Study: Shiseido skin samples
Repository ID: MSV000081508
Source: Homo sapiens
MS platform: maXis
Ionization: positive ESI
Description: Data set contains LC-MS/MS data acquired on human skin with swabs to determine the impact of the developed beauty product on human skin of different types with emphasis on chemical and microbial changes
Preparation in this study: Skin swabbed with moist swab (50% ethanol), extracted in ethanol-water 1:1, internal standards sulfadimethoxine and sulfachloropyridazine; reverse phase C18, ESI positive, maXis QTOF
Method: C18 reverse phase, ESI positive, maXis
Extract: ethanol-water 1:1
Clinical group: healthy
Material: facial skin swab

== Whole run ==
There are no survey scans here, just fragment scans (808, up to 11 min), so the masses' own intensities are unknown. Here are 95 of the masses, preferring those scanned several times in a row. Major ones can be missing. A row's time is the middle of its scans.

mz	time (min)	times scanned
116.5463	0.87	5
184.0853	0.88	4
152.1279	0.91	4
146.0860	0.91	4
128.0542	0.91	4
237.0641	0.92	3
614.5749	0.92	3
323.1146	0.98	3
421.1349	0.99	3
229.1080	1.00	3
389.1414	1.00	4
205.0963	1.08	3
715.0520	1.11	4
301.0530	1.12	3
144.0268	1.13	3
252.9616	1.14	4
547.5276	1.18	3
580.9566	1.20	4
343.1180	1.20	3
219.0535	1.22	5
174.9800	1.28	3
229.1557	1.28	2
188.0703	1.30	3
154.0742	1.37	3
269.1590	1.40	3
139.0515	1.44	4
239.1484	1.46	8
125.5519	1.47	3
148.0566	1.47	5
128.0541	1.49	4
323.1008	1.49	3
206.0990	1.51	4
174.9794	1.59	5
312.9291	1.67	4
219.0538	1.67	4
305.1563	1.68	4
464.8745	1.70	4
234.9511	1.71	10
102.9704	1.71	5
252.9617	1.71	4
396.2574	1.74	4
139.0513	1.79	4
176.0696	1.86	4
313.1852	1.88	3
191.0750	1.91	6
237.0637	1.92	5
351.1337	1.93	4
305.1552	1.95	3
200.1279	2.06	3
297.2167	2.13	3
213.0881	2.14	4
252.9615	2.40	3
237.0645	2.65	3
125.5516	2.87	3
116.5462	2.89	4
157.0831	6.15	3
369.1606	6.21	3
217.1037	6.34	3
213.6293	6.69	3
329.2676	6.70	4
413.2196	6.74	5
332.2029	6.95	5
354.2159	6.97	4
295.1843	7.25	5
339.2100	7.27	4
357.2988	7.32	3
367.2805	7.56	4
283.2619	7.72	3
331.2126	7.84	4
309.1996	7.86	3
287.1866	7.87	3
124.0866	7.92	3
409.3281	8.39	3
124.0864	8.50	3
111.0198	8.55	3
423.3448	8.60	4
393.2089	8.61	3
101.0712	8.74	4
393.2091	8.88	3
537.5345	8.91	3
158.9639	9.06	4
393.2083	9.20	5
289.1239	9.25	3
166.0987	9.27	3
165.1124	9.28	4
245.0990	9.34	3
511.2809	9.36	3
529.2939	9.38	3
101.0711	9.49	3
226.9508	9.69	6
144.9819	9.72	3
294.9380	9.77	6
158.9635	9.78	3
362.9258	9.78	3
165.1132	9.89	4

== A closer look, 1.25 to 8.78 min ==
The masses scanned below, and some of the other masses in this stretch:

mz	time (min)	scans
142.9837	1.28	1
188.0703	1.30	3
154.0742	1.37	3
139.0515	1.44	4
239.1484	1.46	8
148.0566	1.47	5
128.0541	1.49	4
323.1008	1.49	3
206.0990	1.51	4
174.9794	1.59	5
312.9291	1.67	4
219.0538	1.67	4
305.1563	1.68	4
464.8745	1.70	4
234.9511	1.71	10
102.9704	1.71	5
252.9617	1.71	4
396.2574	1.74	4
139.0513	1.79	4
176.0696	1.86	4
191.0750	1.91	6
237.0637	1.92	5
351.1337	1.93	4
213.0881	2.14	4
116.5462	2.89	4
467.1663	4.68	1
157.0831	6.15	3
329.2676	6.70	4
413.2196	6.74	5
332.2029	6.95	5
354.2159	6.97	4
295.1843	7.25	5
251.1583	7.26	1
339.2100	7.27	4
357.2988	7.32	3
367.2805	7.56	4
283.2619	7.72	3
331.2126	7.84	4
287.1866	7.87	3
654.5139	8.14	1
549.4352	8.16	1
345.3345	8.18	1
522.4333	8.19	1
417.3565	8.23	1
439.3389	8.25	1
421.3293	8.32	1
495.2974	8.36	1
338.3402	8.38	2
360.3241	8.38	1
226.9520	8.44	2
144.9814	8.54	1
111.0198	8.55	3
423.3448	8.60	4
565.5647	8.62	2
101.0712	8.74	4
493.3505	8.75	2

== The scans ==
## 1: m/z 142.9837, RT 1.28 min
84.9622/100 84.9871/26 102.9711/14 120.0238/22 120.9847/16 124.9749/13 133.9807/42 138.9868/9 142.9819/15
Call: Likely inorganic or metal-containing ion. Estimated probability 0.80.

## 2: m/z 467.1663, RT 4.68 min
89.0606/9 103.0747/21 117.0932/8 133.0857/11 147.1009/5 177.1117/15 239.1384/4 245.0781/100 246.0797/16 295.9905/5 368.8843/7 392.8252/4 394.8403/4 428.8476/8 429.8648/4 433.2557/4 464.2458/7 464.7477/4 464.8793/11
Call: Tentatively Diethyl phthalate, CCOC(=O)c1ccccc1C(=O)OCC (C12H14O4, [2M+Na]+). Another ion of the same compound would help confirm this. Estimated probability 0.67.
Peaks: 89.0606 C4H9O2+; 103.0747 C5H11O2+; 133.0857 C6H13O3+; 147.1009 C7H15O3+; 177.1117 C8H17O4+; 239.1384 C15H20NaO+; 245.0781 C12H14NaO4+

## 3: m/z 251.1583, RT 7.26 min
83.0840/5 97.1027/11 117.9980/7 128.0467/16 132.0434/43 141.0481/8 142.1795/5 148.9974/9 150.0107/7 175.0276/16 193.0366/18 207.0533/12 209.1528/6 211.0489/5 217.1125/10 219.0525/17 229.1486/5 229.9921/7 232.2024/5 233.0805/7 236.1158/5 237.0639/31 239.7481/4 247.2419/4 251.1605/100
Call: Low-mass fragments fit 97.1027 C7H13+, 83.0840 C6H11+.

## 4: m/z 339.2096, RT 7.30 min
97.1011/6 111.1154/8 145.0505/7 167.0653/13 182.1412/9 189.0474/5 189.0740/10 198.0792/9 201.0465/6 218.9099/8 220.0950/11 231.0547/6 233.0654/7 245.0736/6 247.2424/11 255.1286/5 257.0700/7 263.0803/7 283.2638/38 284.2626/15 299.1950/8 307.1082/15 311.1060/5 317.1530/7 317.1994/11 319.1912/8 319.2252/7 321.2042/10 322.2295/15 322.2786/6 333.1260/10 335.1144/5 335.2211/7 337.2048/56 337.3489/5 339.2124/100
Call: Low-mass fragments fit 111.1154 C8H15+, 97.1011 C7H13+.

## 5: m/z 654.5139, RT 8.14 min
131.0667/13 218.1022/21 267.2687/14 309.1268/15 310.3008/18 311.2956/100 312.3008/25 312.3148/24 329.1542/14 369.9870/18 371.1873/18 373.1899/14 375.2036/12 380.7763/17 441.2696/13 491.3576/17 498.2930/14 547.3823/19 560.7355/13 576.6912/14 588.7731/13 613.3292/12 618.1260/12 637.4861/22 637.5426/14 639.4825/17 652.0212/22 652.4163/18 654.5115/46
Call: Tentative composition C34H72NO10+.

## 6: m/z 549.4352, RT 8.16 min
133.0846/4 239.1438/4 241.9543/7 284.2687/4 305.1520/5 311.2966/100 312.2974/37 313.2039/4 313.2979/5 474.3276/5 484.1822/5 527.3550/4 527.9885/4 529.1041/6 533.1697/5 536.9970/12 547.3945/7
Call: Tentative composition C30H61O8+. Another ion of the same compound would help confirm this. Estimated probability 0.87.
Peaks: 239.1438 C17H19O+; 311.2966 C20H39O2+

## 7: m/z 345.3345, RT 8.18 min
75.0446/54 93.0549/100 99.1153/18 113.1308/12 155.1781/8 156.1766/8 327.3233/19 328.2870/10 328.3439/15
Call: Probably MG O-18:0, C21H44O3, as [M+H]+. Estimated probability 0.82.
Peaks: 75.0446 C3H7O2+; 93.0549 C3H9O3+; 99.1153 C7H15+; 113.1308 C8H17+; 155.1781 C11H23+; 327.3233 C21H43O2+ (loss of H2O)

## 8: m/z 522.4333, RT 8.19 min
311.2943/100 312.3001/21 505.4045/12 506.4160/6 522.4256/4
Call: Composition C28H60NO7+; not identified further. Much of the strong signal is not assigned to this ion.

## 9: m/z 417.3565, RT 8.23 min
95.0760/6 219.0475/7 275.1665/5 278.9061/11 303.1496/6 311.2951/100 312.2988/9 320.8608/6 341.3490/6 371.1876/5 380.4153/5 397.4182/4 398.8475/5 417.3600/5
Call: Tentative composition C24H49O5+. Estimated probability 0.51.
Possible structures for C24H48O5 [M+H]+ (probability): 2-[2-(2-hydroxyethoxy)ethoxy]ethyl 16-methylheptadecanoate, CC(C)CCCCCCCCCCCCCCC(=O)OCCOCCOCCO: 34%; 2-[2-(2-hydroxyethoxy)ethoxy]ethyl octadecanoate, CCCCCCCCCCCCCCCCCC(=O)OCCOCCOCCO: 10%; 2-[2-(2-hydroxyethoxy)ethoxy]ethyl 2-octyldecanoate, CCCCCCCCC(CCCCCCCC)C(=O)OCCOCCOCCO: 3%; not listed: 53%
Peaks: 311.2951 C20H39O2+; 417.3600 precursor

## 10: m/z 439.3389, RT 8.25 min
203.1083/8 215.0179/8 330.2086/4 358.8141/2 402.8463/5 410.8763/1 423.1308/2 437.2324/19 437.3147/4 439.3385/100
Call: Tentative composition C24H48NaO5+. Another ion of the same compound would help confirm this.

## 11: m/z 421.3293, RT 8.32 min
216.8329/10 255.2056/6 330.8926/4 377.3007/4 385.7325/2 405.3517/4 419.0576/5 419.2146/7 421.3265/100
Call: Tentative composition C24H46NaO4+. Another ion of the same compound would help confirm this.

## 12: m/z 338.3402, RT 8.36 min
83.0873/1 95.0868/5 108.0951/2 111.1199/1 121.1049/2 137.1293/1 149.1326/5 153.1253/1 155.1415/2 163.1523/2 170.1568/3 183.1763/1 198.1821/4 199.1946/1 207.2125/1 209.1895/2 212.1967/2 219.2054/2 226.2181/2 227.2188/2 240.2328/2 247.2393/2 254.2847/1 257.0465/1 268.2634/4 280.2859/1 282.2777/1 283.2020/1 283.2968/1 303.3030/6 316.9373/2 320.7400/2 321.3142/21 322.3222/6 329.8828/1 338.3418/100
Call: A weak lead: FA 22:1 amide, C22H43NO, [M+H]+. Estimated probability 0.58.
Peaks: 83.0873 C6H11+; 95.0868 C7H11+; 149.1326 C11H17+; 155.1415 C10H19O+; 183.1763 C12H23O+; 207.2125 C15H27+; 209.1895 C14H25O+; 226.2181 C14H28NO+; 240.2328 C15H30NO+ (loss of C7H14); 254.2847 C17H36N+ (loss of C5H8O); 268.2634 C17H34NO+ (loss of C5H10); 282.2777 C18H36NO+ (loss of C4H8); 283.2968 C19H39O+ (loss of C3H5N); 303.3030 C22H39+ (loss of H2O + NH3); 321.3142 C22H41O+ (loss of NH3); 338.3418 precursor

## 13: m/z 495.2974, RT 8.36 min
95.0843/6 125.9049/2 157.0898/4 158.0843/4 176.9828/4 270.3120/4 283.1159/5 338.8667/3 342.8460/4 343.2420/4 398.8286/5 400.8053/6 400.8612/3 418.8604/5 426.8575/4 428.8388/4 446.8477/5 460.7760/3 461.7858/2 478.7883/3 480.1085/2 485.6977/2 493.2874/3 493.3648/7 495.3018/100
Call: Composition C29H45NaO3P+; not identified further. Another ion of the same compound would help confirm this.

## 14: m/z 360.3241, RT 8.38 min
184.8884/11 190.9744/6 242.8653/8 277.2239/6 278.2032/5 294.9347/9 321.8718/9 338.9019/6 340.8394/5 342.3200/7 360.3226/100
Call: Comes out with scan 12, and the two masses fit one molecule, C22H43NO, as [M+H]+ there and [M+Na]+ here. So this ion is probably C22H43NNaO+.

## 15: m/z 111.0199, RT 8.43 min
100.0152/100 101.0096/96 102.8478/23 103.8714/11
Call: Tentative composition C2H8O3P+. A better scan would help confirm this.

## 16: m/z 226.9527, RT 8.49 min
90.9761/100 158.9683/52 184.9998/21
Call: Likely salt cluster ion. A better scan would help confirm this. Estimated probability 0.95.

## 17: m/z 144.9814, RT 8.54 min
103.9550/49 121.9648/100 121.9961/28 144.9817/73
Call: Tentative composition C5H2N2NaS+. A better scan would help confirm this. Much of the strong signal is not assigned to this ion.

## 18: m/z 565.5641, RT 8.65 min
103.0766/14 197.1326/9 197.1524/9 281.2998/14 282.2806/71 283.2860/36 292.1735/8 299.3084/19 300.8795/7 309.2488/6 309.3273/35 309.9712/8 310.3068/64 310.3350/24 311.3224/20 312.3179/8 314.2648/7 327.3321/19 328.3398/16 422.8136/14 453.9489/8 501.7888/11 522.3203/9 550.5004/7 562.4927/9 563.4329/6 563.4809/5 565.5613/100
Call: Composition C36H73N2O2+; not identified further. A better scan would help confirm this.

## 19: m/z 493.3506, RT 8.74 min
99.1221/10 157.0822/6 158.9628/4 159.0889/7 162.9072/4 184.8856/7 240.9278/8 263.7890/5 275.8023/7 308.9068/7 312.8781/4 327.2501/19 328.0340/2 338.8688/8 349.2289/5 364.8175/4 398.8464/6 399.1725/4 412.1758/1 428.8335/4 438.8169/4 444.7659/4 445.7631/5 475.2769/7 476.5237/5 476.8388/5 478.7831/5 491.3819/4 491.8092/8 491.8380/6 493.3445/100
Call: Tentative composition C27H50NaO6+. A better scan would help confirm this.

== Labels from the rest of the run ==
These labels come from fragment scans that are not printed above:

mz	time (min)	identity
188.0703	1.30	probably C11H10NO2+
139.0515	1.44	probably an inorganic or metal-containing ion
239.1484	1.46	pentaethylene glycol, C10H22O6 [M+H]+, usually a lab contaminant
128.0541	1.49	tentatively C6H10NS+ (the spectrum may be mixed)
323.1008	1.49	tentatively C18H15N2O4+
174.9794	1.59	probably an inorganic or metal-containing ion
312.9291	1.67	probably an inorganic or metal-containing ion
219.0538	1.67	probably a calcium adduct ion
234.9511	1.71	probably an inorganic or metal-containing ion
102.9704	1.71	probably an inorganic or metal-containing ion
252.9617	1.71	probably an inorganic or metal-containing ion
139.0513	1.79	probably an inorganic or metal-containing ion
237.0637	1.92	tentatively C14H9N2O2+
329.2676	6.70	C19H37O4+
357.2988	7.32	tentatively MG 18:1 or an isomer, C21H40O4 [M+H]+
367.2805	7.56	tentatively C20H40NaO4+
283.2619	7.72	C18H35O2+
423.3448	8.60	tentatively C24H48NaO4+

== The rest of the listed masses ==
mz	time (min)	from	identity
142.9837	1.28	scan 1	probably an inorganic or metal-containing ion
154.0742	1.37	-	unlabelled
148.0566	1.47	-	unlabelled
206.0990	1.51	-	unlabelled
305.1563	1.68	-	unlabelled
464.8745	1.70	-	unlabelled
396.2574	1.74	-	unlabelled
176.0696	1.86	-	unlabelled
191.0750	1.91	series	probably an ethoxylated polymer, in a series 44.026 Da apart in neutral mass
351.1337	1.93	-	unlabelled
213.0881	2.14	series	probably an ethoxylated polymer, in a series 44.026 Da apart in neutral mass
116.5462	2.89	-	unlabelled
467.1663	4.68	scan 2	tentatively Diethyl phthalate, C12H14O4 [2M+Na]+, usually a lab contaminant
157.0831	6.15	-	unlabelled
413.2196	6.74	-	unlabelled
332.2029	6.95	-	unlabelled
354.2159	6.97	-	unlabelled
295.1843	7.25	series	probably an ethoxylated polymer, in a series 44.026 Da apart in neutral mass
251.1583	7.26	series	probably an ethoxylated polymer, in a series 44.026 Da apart in neutral mass
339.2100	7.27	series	probably an ethoxylated polymer, in a series 44.026 Da apart in neutral mass
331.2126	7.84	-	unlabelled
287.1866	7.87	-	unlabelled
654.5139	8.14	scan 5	tentatively C34H72NO10+
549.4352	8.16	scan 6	tentatively C30H61O8+
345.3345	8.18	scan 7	likely MG O-18:0, C21H44O3 [M+H]+
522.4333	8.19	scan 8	probably C28H60NO7+ (the spectrum may be mixed)
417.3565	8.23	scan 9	tentatively C24H49O5+
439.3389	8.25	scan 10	tentatively C24H48NaO5+
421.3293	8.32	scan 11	tentatively C24H46NaO4+
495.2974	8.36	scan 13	probably C29H45NaO3P+
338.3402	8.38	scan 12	tentatively FA 22:1 amide, C22H43NO [M+H]+, usually a lab contaminant
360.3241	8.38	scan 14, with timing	probably [M+Na]+ of the molecule that gives 338.3402 (tentatively FA 22:1 amide), usually a lab contaminant
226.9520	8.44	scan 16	probably a salt cluster ion
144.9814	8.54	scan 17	tentatively C5H2N2NaS+ (the spectrum may be mixed)
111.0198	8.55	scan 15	tentatively C2H8O3P+
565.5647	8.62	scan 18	probably C36H73N2O2+
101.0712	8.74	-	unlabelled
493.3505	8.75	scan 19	tentatively C27H50NaO6+

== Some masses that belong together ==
- At 8.38 min, 2 masses probably come from one molecule, tentatively FA 22:1 amide (C22H43NO), usually a lab contaminant: 338.3402 [M+H]+ and 360.3241 [M+Na]+.